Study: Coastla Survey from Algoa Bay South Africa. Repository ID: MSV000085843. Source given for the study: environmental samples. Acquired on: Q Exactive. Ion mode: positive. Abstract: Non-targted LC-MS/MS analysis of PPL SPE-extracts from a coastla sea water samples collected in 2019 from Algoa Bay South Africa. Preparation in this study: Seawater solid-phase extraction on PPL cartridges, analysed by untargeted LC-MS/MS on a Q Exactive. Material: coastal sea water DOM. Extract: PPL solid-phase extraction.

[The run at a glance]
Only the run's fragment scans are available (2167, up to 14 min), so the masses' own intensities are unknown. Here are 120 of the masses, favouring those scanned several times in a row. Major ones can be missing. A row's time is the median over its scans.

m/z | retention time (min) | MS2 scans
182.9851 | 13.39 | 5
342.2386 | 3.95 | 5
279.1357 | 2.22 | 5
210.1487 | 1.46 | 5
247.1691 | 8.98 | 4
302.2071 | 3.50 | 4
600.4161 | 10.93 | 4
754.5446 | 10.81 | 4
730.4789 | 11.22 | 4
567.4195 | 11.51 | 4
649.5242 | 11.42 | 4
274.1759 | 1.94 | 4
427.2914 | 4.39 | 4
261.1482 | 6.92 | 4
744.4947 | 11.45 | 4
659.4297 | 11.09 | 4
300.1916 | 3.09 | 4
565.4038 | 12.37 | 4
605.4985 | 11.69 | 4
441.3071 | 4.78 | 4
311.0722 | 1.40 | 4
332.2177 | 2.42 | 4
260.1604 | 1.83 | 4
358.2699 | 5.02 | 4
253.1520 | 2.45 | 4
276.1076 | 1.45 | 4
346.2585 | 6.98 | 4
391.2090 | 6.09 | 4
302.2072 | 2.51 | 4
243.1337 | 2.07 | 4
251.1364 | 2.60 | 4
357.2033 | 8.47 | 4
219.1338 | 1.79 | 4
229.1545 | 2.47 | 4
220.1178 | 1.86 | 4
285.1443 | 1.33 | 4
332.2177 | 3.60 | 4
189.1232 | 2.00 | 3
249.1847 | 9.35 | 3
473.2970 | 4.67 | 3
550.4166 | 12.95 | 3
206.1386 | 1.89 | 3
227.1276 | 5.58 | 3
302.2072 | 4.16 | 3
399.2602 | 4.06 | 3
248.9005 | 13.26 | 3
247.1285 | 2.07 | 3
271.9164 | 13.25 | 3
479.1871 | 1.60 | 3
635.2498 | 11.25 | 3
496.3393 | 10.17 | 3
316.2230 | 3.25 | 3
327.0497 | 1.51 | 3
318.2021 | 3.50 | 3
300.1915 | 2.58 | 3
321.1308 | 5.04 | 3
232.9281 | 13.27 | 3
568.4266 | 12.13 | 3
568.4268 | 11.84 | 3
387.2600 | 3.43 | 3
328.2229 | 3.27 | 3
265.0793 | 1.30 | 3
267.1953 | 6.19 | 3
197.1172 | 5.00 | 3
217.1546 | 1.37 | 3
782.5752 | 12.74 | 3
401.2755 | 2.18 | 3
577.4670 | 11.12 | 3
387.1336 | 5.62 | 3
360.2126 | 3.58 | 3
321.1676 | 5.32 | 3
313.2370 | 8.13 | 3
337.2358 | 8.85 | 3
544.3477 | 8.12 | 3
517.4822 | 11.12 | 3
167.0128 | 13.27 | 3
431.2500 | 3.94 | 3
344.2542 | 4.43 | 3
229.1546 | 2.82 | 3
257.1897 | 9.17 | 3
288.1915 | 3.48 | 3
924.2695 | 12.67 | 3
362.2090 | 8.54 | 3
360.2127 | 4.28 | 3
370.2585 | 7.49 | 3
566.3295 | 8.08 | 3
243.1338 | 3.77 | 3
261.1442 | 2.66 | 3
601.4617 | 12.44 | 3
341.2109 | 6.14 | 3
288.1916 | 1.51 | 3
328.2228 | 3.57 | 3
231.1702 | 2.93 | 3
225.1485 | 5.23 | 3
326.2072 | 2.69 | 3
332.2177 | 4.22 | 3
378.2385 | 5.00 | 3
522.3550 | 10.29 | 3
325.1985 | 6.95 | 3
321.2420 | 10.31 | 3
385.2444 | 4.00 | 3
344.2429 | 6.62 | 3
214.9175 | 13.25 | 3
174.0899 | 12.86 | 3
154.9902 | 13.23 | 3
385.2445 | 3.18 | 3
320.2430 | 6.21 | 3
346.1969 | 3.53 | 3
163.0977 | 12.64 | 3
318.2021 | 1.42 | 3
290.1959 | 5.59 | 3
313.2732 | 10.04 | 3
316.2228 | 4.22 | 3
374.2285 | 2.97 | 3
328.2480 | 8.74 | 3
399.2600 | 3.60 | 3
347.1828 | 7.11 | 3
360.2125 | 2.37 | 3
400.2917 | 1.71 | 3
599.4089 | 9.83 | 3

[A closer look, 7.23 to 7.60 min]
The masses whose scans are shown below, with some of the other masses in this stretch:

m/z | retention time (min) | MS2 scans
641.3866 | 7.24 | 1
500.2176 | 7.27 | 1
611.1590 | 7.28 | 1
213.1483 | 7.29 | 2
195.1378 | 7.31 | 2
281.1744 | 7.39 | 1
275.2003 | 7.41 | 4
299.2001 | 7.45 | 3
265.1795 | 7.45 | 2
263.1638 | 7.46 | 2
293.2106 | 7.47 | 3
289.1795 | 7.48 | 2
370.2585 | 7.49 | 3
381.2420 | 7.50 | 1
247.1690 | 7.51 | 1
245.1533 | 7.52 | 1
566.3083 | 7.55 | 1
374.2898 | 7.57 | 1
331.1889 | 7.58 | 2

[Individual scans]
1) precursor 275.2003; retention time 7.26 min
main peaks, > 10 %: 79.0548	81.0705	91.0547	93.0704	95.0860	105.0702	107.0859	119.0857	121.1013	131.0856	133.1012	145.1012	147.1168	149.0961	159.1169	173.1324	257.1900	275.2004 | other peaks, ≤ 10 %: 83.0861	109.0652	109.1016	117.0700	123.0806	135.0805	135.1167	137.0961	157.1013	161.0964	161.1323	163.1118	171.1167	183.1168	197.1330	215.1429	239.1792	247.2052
Ion formula C18H27O2+; adduct and structure open. (p = 1.00). Likely class: Fatty Acyls.
Peak assignments: 79.0548 C6H7+; 81.0705 C6H9+; 83.0861 C6H11+; 91.0547 C7H7+; 93.0704 C7H9+; 95.0860 C7H11+; 105.0702 C8H9+; 107.0859 C8H11+; 109.0652 C7H9O+; 109.1016 C8H13+; 117.0700 C9H9+; 119.0857 C9H11+; 123.0806 C8H11O+; 131.0856 C10H11+; 133.1012 C10H13+; 135.0805 C9H11O+; 135.1167 C10H15+; 137.0961 C9H13O+; 145.1012 C11H13+; 147.1168 C11H15+; 149.0961 C10H13O+; 157.1013 C12H13+; 159.1169 C12H15+; 161.0964 C11H13O+; 161.1323 C12H17+; 163.1118 C11H15O+; 171.1167 C13H15+; 173.1324 C13H17+; 197.1330 C15H17+; 215.1429 C15H19O+; 239.1792 C18H23+; 247.2052 C17H27O+; 257.1900 C18H25O+; 275.2004 C18H27O2+ precursor

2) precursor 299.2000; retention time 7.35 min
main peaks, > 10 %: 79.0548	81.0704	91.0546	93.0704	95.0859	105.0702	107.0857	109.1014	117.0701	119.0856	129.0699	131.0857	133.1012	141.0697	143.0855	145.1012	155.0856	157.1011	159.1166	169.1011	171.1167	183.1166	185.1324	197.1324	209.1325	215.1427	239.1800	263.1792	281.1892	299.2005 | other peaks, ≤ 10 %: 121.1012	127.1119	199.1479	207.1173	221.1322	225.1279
Ion formula C20H27O2+; adduct and structure open. (p = 1.00).
Peak assignments: 79.0548 C6H7+; 81.0704 C6H9+; 91.0546 C7H7+; 93.0704 C7H9+; 95.0859 C7H11+; 105.0702 C8H9+; 107.0857 C8H11+; 109.1014 C8H13+; 117.0701 C9H9+; 119.0856 C9H11+; 127.1119 C8H15O+; 129.0699 C10H9+; 131.0857 C10H11+; 133.1012 C10H13+; 141.0697 C11H9+; 143.0855 C11H11+; 145.1012 C11H13+; 155.0856 C12H11+; 157.1011 C12H13+; 159.1166 C12H15+; 169.1011 C13H13+; 171.1167 C13H15+; 183.1166 C14H15+; 185.1324 C14H17+; 197.1324 C15H17+; 199.1479 C15H19+; 209.1325 C16H17+; 215.1427 C15H19O+; 221.1322 C17H17+; 225.1279 C16H17O+; 239.1800 C18H23+; 263.1792 C20H23+; 299.2005 C20H27O2+ precursor

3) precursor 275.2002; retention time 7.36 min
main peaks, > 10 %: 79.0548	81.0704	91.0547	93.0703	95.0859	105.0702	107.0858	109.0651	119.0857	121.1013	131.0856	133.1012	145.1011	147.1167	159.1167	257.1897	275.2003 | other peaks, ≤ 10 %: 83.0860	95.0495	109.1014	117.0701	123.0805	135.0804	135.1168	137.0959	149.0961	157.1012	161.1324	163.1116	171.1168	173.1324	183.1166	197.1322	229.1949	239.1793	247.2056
Ion formula C18H27O2+; adduct and structure open. (p = 1.00). Likely class: Fatty Acyls. Possibly formed in the source.
Peak assignments: 79.0548 C6H7+; 81.0704 C6H9+; 83.0860 C6H11+; 91.0547 C7H7+; 93.0703 C7H9+; 95.0495 C6H7O+; 95.0859 C7H11+; 105.0702 C8H9+; 107.0858 C8H11+; 109.0651 C7H9O+; 109.1014 C8H13+; 117.0701 C9H9+; 119.0857 C9H11+; 123.0805 C8H11O+; 131.0856 C10H11+; 133.1012 C10H13+; 135.0804 C9H11O+; 135.1168 C10H15+; 137.0959 C9H13O+; 145.1011 C11H13+; 147.1167 C11H15+; 149.0961 C10H13O+; 157.1012 C12H13+; 159.1167 C12H15+; 161.1324 C12H17+; 163.1116 C11H15O+; 171.1168 C13H15+; 173.1324 C13H17+; 197.1322 C15H17+; 229.1949 C17H25+; 239.1793 C18H23+; 247.2056 C17H27O+; 257.1897 C18H25O+; 275.2003 C18H27O2+ precursor

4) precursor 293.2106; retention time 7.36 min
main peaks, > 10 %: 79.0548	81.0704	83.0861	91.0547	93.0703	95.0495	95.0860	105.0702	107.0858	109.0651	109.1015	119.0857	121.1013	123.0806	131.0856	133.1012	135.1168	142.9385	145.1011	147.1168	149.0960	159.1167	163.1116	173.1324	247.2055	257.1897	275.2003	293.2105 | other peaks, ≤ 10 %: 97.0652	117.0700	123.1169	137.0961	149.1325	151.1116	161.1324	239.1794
Ion formula C18H29O3+; adduct and structure open. (p = 1.00). Likely class: Fatty Acyls.
Peak assignments: 79.0548 C6H7+; 81.0704 C6H9+; 83.0861 C6H11+; 91.0547 C7H7+; 93.0703 C7H9+; 95.0495 C6H7O+; 95.0860 C7H11+; 97.0652 C6H9O+; 105.0702 C8H9+; 107.0858 C8H11+; 109.0651 C7H9O+; 109.1015 C8H13+; 117.0700 C9H9+; 119.0857 C9H11+; 123.0806 C8H11O+; 123.1169 C9H15+; 131.0856 C10H11+; 133.1012 C10H13+; 135.1168 C10H15+; 137.0961 C9H13O+; 145.1011 C11H13+; 147.1168 C11H15+; 149.0960 C10H13O+; 149.1325 C11H17+; 151.1116 C10H15O+; 159.1167 C12H15+; 161.1324 C12H17+; 163.1116 C11H15O+; 173.1324 C13H17+; 239.1794 C18H23+; 247.2055 C17H27O+; 257.1897 C18H25O+; 275.2003 C18H27O2+; 293.2105 C18H29O3+ precursor

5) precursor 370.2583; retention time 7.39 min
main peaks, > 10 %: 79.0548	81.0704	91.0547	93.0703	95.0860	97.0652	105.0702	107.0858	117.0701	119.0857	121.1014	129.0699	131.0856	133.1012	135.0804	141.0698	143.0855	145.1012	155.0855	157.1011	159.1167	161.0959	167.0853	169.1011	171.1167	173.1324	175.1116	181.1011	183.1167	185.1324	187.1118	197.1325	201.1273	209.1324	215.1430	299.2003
Ion formula C20H36NO5+; adduct and structure open. (p = 1.00).
Peak assignments: 79.0548 C6H7+; 81.0704 C6H9+; 91.0547 C7H7+; 93.0703 C7H9+; 95.0860 C7H11+; 97.0652 C6H9O+; 105.0702 C8H9+; 107.0858 C8H11+; 117.0701 C9H9+; 119.0857 C9H11+; 129.0699 C10H9+; 131.0856 C10H11+; 133.1012 C10H13+; 135.0804 C9H11O+; 141.0698 C11H9+; 143.0855 C11H11+; 145.1012 C11H13+; 155.0855 C12H11+; 157.1011 C12H13+; 159.1167 C12H15+; 161.0959 C11H13O+; 167.0853 C13H11+; 169.1011 C13H13+; 171.1167 C13H15+; 173.1324 C13H17+; 175.1116 C12H15O+; 181.1011 C14H13+; 183.1167 C14H15+; 185.1324 C14H17+; 187.1118 C13H15O+; 197.1325 C15H17+; 201.1273 C14H17O+; 299.2003 C20H27O2+

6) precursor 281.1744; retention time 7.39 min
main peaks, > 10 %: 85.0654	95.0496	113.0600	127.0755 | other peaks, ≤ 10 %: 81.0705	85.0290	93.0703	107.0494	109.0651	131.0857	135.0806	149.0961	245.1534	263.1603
Ion formula C16H25O4+; adduct and structure open. (p = 0.99).
Peak assignments: 81.0705 C6H9+; 85.0654 C5H9O+; 95.0496 C6H7O+; 109.0651 C7H9O+; 113.0600 C6H9O2+; 127.0755 C7H11O2+; 135.0806 C9H11O+; 245.1534 C16H21O2+

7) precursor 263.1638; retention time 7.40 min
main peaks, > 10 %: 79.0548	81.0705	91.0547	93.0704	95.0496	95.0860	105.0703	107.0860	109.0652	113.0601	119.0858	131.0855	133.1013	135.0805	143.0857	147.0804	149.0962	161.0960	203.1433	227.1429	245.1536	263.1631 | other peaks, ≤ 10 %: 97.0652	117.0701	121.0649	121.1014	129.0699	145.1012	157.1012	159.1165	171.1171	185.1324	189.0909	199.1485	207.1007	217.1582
Ion formula C16H23O3+; adduct and structure open. (p = 1.00).
Peak assignments: 79.0548 C6H7+; 81.0705 C6H9+; 91.0547 C7H7+; 93.0704 C7H9+; 95.0496 C6H7O+; 95.0860 C7H11+; 97.0652 C6H9O+; 105.0703 C8H9+; 107.0860 C8H11+; 109.0652 C7H9O+; 113.0601 C6H9O2+; 117.0701 C9H9+; 119.0858 C9H11+; 121.0649 C8H9O+; 129.0699 C10H9+; 131.0855 C10H11+; 133.1013 C10H13+; 135.0805 C9H11O+; 143.0857 C11H11+; 145.1012 C11H13+; 147.0804 C10H11O+; 149.0962 C10H13O+; 157.1012 C12H13+; 159.1165 C12H15+; 161.0960 C11H13O+; 171.1171 C13H15+; 185.1324 C14H17+; 189.0909 C12H13O2+; 199.1485 C15H19+; 203.1433 C14H19O+; 217.1582 C15H21O+; 227.1429 C16H19O+; 245.1536 C16H21O2+; 263.1631 C16H23O3+ precursor

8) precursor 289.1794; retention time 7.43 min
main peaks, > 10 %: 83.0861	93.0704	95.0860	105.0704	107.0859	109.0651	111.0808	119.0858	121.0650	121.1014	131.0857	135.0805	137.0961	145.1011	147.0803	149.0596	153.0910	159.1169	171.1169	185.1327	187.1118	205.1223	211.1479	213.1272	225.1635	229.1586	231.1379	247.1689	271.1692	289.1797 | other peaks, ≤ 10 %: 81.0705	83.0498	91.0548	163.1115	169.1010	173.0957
Ion formula C18H25O3+; adduct and structure open. (p = 1.00).
Peak assignments: 81.0705 C6H9+; 83.0498 C5H7O+; 83.0861 C6H11+; 91.0548 C7H7+; 93.0704 C7H9+; 95.0860 C7H11+; 105.0704 C8H9+; 107.0859 C8H11+; 109.0651 C7H9O+; 111.0808 C7H11O+; 119.0858 C9H11+; 121.0650 C8H9O+; 131.0857 C10H11+; 135.0805 C9H11O+; 137.0961 C9H13O+; 145.1011 C11H13+; 147.0803 C10H11O+; 149.0596 C9H9O2+; 153.0910 C9H13O2+; 159.1169 C12H15+; 163.1115 C11H15O+; 169.1010 C13H13+; 171.1169 C13H15+; 173.0957 C12H13O+; 185.1327 C14H17+; 187.1118 C13H15O+; 205.1223 C13H17O2+; 211.1479 C16H19+; 213.1272 C15H17O+; 225.1635 C17H21+; 229.1586 C16H21O+; 231.1379 C15H19O2+; 247.1689 C16H23O2+; 271.1692 C18H23O2+; 289.1797 C18H25O3+ precursor

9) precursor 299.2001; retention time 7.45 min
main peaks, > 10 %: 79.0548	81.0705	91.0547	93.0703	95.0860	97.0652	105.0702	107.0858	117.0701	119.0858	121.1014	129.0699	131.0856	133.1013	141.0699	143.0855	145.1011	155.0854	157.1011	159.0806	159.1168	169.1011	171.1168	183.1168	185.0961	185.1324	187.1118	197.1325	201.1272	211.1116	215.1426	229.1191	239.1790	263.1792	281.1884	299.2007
Ion formula C20H27O2+; adduct and structure open. (p = 1.00).
Peak assignments: 79.0548 C6H7+; 81.0705 C6H9+; 91.0547 C7H7+; 93.0703 C7H9+; 95.0860 C7H11+; 97.0652 C6H9O+; 105.0702 C8H9+; 107.0858 C8H11+; 117.0701 C9H9+; 119.0858 C9H11+; 129.0699 C10H9+; 131.0856 C10H11+; 133.1013 C10H13+; 141.0699 C11H9+; 143.0855 C11H11+; 145.1011 C11H13+; 155.0854 C12H11+; 157.1011 C12H13+; 159.0806 C11H11O+; 159.1168 C12H15+; 169.1011 C13H13+; 171.1168 C13H15+; 183.1168 C14H15+; 185.0961 C13H13O+; 185.1324 C14H17+; 187.1118 C13H15O+; 197.1325 C15H17+; 201.1272 C14H17O+; 211.1116 C15H15O+; 215.1426 C15H19O+; 239.1790 C18H23+; 263.1792 C20H23+; 299.2007 C20H27O2+ precursor

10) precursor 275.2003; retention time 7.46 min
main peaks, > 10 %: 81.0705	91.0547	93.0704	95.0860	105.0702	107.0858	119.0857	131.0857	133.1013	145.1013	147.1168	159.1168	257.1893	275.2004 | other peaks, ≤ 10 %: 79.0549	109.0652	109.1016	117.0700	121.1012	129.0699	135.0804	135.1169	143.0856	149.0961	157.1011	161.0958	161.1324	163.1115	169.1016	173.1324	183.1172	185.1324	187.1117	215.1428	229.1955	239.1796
Ion formula C18H27O2+; adduct and structure open. (p = 1.00). Likely class: Fatty Acyls.
Peak assignments: 79.0549 C6H7+; 81.0705 C6H9+; 91.0547 C7H7+; 93.0704 C7H9+; 95.0860 C7H11+; 105.0702 C8H9+; 107.0858 C8H11+; 109.0652 C7H9O+; 109.1016 C8H13+; 117.0700 C9H9+; 119.0857 C9H11+; 129.0699 C10H9+; 131.0857 C10H11+; 133.1013 C10H13+; 135.0804 C9H11O+; 135.1169 C10H15+; 143.0856 C11H11+; 145.1013 C11H13+; 147.1168 C11H15+; 149.0961 C10H13O+; 157.1011 C12H13+; 159.1168 C12H15+; 161.0958 C11H13O+; 161.1324 C12H17+; 163.1115 C11H15O+; 173.1324 C13H17+; 185.1324 C14H17+; 187.1117 C13H15O+; 215.1428 C15H19O+; 229.1955 C17H25+; 239.1796 C18H23+; 257.1893 C18H25O+; 275.2004 C18H27O2+ precursor

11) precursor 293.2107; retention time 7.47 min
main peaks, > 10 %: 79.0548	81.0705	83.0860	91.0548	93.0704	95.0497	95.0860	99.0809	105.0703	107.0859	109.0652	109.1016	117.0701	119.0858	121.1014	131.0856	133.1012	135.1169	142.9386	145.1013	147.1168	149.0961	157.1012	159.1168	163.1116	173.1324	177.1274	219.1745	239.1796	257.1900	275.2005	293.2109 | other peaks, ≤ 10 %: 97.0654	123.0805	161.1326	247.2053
Ion formula C18H29O3+; adduct and structure open. (p = 1.00). Likely class: Fatty Acyls.
Peak assignments: 79.0548 C6H7+; 81.0705 C6H9+; 83.0860 C6H11+; 91.0548 C7H7+; 93.0704 C7H9+; 95.0497 C6H7O+; 95.0860 C7H11+; 97.0654 C6H9O+; 99.0809 C6H11O+; 105.0703 C8H9+; 107.0859 C8H11+; 109.0652 C7H9O+; 109.1016 C8H13+; 117.0701 C9H9+; 119.0858 C9H11+; 123.0805 C8H11O+; 131.0856 C10H11+; 133.1012 C10H13+; 135.1169 C10H15+; 145.1013 C11H13+; 147.1168 C11H15+; 149.0961 C10H13O+; 157.1012 C12H13+; 159.1168 C12H15+; 161.1326 C12H17+; 163.1116 C11H15O+; 173.1324 C13H17+; 177.1274 C12H17O+; 219.1745 C15H23O+; 239.1796 C18H23+; 247.2053 C17H27O+; 257.1900 C18H25O+; 275.2005 C18H27O2+; 293.2109 C18H29O3+ precursor

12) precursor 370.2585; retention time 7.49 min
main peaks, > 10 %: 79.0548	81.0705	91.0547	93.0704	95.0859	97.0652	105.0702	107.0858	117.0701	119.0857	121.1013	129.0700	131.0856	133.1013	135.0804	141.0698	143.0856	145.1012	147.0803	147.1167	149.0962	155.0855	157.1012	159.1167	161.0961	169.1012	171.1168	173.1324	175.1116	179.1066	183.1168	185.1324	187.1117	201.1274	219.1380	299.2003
C20H36NO5+; most likely C20H32O5 as [M+NH4]+. No structure assigned. (p = 0.99).
Peak assignments: 79.0548 C6H7+; 81.0705 C6H9+; 91.0547 C7H7+; 93.0704 C7H9+; 95.0859 C7H11+; 97.0652 C6H9O+; 105.0702 C8H9+; 107.0858 C8H11+; 117.0701 C9H9+; 119.0857 C9H11+; 129.0700 C10H9+; 131.0856 C10H11+; 133.1013 C10H13+; 135.0804 C9H11O+; 141.0698 C11H9+; 143.0856 C11H11+; 145.1012 C11H13+; 147.0803 C10H11O+; 147.1167 C11H15+; 149.0962 C10H13O+; 155.0855 C12H11+; 157.1012 C12H13+; 159.1167 C12H15+; 161.0961 C11H13O+; 169.1012 C13H13+; 171.1168 C13H15+; 173.1324 C13H17+; 175.1116 C12H15O+; 179.1066 C11H15O2+; 183.1168 C14H15+; 185.1324 C14H17+; 187.1117 C13H15O+; 201.1274 C14H17O+; 299.2003 C20H27O2+

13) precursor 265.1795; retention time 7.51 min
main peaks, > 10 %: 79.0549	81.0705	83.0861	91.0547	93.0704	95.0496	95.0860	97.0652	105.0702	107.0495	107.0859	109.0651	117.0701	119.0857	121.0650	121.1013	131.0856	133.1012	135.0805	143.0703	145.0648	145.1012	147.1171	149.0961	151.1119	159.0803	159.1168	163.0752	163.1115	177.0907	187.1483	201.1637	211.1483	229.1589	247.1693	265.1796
Ion formula C16H25O3+; adduct and structure open. (p = 1.00).
Peak assignments: 79.0549 C6H7+; 81.0705 C6H9+; 83.0861 C6H11+; 91.0547 C7H7+; 93.0704 C7H9+; 95.0496 C6H7O+; 95.0860 C7H11+; 97.0652 C6H9O+; 105.0702 C8H9+; 107.0495 C7H7O+; 107.0859 C8H11+; 109.0651 C7H9O+; 117.0701 C9H9+; 119.0857 C9H11+; 121.0650 C8H9O+; 131.0856 C10H11+; 133.1012 C10H13+; 135.0805 C9H11O+; 143.0703 C7H11O3+; 145.0648 C10H9O+; 145.1012 C11H13+; 147.1171 C11H15+; 149.0961 C10H13O+; 151.1119 C10H15O+; 159.1168 C12H15+; 163.0752 C10H11O2+; 163.1115 C11H15O+; 177.0907 C11H13O2+; 187.1483 C14H19+; 201.1637 C15H21+; 211.1483 C16H19+; 229.1589 C16H21O+; 247.1693 C16H23O2+; 265.1796 C16H25O3+ precursor

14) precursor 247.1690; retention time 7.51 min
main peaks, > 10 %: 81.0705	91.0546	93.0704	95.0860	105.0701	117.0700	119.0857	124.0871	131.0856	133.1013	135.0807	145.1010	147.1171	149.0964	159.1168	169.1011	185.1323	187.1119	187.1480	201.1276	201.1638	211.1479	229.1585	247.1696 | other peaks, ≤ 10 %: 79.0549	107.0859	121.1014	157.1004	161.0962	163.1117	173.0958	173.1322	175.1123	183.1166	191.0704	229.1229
Ion formula C16H23O2+; adduct and structure open. (p = 1.00).
Peak assignments: 79.0549 C6H7+; 81.0705 C6H9+; 91.0546 C7H7+; 93.0704 C7H9+; 95.0860 C7H11+; 105.0701 C8H9+; 107.0859 C8H11+; 117.0700 C9H9+; 119.0857 C9H11+; 131.0856 C10H11+; 133.1013 C10H13+; 135.0807 C9H11O+; 145.1010 C11H13+; 147.1171 C11H15+; 149.0964 C10H13O+; 157.1004 C12H13+; 159.1168 C12H15+; 161.0962 C11H13O+; 163.1117 C11H15O+; 169.1011 C13H13+; 173.0958 C12H13O+; 173.1322 C13H17+; 175.1123 C12H15O+; 183.1166 C14H15+; 185.1323 C14H17+; 187.1119 C13H15O+; 187.1480 C14H19+; 201.1276 C14H17O+; 201.1638 C15H21+; 211.1479 C16H19+; 229.1585 C16H21O+; 247.1696 C16H23O2+ precursor

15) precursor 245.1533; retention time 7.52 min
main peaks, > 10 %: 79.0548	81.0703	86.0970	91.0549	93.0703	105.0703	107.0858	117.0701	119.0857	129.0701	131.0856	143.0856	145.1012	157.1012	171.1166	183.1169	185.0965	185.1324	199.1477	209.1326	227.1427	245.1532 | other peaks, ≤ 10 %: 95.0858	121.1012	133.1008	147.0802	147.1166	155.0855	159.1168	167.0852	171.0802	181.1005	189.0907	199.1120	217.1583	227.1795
Neutral losses: H2O to 227.1427, 2 H2O to 209.1326, CH2O2 to 199.1477, C2H4O2 to 185.1324. Fragments with one fitting formula: 171.1166 C13H15+, 171.0802 C12H11O+, 159.1168 C12H15+, 157.1012 C12H13+, 155.0855 C12H11+, 147.1166 C11H15+, 147.0802 C10H11O+, 145.1012 C11H13+, 143.0856 C11H11+, 131.0856 C10H11+, 129.0701 C10H9+, 119.0857 C9H11+, 117.0701 C9H9+, 107.0858 C8H11+, 105.0703 C8H9+, 95.0858 C7H11+, 93.0703 C7H9+, 91.0549 C7H7+, 86.0970 C5H12N+, 81.0703 C6H9+, 79.0548 C6H7+.

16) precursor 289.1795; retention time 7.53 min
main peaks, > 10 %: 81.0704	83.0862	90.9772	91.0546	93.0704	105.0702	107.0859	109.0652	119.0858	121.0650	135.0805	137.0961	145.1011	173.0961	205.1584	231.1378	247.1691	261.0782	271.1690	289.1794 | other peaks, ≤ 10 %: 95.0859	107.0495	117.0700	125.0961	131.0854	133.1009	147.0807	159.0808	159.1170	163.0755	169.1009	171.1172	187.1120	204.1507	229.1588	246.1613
Ion formula C18H25O3+; adduct and structure open. (p = 1.00).
Peak assignments: 81.0704 C6H9+; 83.0862 C6H11+; 91.0546 C7H7+; 93.0704 C7H9+; 95.0859 C7H11+; 105.0702 C8H9+; 107.0495 C7H7O+; 107.0859 C8H11+; 109.0652 C7H9O+; 117.0700 C9H9+; 119.0858 C9H11+; 121.0650 C8H9O+; 125.0961 C8H13O+; 131.0854 C10H11+; 133.1009 C10H13+; 135.0805 C9H11O+; 137.0961 C9H13O+; 145.1011 C11H13+; 147.0807 C10H11O+; 159.0808 C11H11O+; 159.1170 C12H15+; 163.0755 C10H11O2+; 169.1009 C13H13+; 171.1172 C13H15+; 173.0961 C12H13O+; 187.1120 C13H15O+; 204.1507 C14H20O+•; 205.1584 C14H21O+; 229.1588 C16H21O+; 231.1378 C15H19O2+; 246.1613 C16H22O2+•; 247.1691 C16H23O2+; 271.1690 C18H23O2+; 289.1794 C18H25O3+ precursor

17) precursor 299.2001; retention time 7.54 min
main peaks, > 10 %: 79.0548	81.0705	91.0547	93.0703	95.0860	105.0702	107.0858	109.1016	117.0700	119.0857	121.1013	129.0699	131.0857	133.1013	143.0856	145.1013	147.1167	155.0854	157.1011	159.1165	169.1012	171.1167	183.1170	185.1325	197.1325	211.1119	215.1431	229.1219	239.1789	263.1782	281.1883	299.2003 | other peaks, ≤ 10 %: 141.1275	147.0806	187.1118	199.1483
Ion formula C20H27O2+; adduct and structure open. (p = 1.00).
Peak assignments: 79.0548 C6H7+; 81.0705 C6H9+; 91.0547 C7H7+; 93.0703 C7H9+; 95.0860 C7H11+; 105.0702 C8H9+; 107.0858 C8H11+; 109.1016 C8H13+; 117.0700 C9H9+; 119.0857 C9H11+; 129.0699 C10H9+; 131.0857 C10H11+; 133.1013 C10H13+; 141.1275 C9H17O+; 143.0856 C11H11+; 145.1013 C11H13+; 147.0806 C10H11O+; 147.1167 C11H15+; 155.0854 C12H11+; 157.1011 C12H13+; 159.1165 C12H15+; 169.1012 C13H13+; 171.1167 C13H15+; 183.1170 C14H15+; 185.1325 C14H17+; 187.1118 C13H15O+; 197.1325 C15H17+; 199.1483 C15H19+; 211.1119 C15H15O+; 215.1431 C15H19O+; 229.1219 C15H17O2+; 239.1789 C18H23+; 299.2003 C20H27O2+ precursor

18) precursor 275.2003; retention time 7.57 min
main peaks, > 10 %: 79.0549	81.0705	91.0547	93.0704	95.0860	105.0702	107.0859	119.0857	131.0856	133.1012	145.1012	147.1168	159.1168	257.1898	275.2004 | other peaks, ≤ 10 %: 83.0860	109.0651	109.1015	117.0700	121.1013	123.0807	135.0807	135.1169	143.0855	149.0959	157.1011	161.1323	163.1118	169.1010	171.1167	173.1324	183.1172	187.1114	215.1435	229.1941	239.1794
Ion formula C18H27O2+; adduct and structure open. Possibly formed in the source. (p = 1.00).
Peak assignments: 79.0549 C6H7+; 81.0705 C6H9+; 83.0860 C6H11+; 91.0547 C7H7+; 93.0704 C7H9+; 95.0860 C7H11+; 105.0702 C8H9+; 107.0859 C8H11+; 109.0651 C7H9O+; 109.1015 C8H13+; 117.0700 C9H9+; 119.0857 C9H11+; 123.0807 C8H11O+; 131.0856 C10H11+; 133.1012 C10H13+; 135.0807 C9H11O+; 135.1169 C10H15+; 143.0855 C11H11+; 145.1012 C11H13+; 147.1168 C11H15+; 149.0959 C10H13O+; 157.1011 C12H13+; 159.1168 C12H15+; 161.1323 C12H17+; 163.1118 C11H15O+; 171.1167 C13H15+; 173.1324 C13H17+; 187.1114 C13H15O+; 215.1435 C15H19O+; 239.1794 C18H23+; 257.1898 C18H25O+; 275.2004 C18H27O2+ precursor

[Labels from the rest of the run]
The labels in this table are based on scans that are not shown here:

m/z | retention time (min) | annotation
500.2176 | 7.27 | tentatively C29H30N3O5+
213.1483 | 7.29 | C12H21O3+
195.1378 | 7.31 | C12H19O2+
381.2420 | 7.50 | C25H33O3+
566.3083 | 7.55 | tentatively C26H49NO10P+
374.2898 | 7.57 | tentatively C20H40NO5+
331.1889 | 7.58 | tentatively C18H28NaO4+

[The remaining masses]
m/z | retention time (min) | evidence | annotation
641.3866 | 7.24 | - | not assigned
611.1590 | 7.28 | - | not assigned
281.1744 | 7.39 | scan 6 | C16H25O4+
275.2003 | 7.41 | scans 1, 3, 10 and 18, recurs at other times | C18H27O2+ (perhaps background, or a peak's tail)
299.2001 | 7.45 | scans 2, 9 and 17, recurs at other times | C20H27O2+ (perhaps background, or a peak's tail)
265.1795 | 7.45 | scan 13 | C16H25O3+
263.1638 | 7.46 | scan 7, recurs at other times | C16H23O3+ (perhaps background, or a peak's tail)
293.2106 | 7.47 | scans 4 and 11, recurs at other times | C18H29O3+ (perhaps background, or a peak's tail)
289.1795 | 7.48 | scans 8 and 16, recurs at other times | C18H25O3+ (perhaps background, or a peak's tail)
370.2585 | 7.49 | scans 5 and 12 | probably C20H32O5 [M+NH4]+
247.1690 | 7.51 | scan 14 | C16H23O2+
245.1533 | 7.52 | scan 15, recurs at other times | not assigned (perhaps background, or a peak's tail)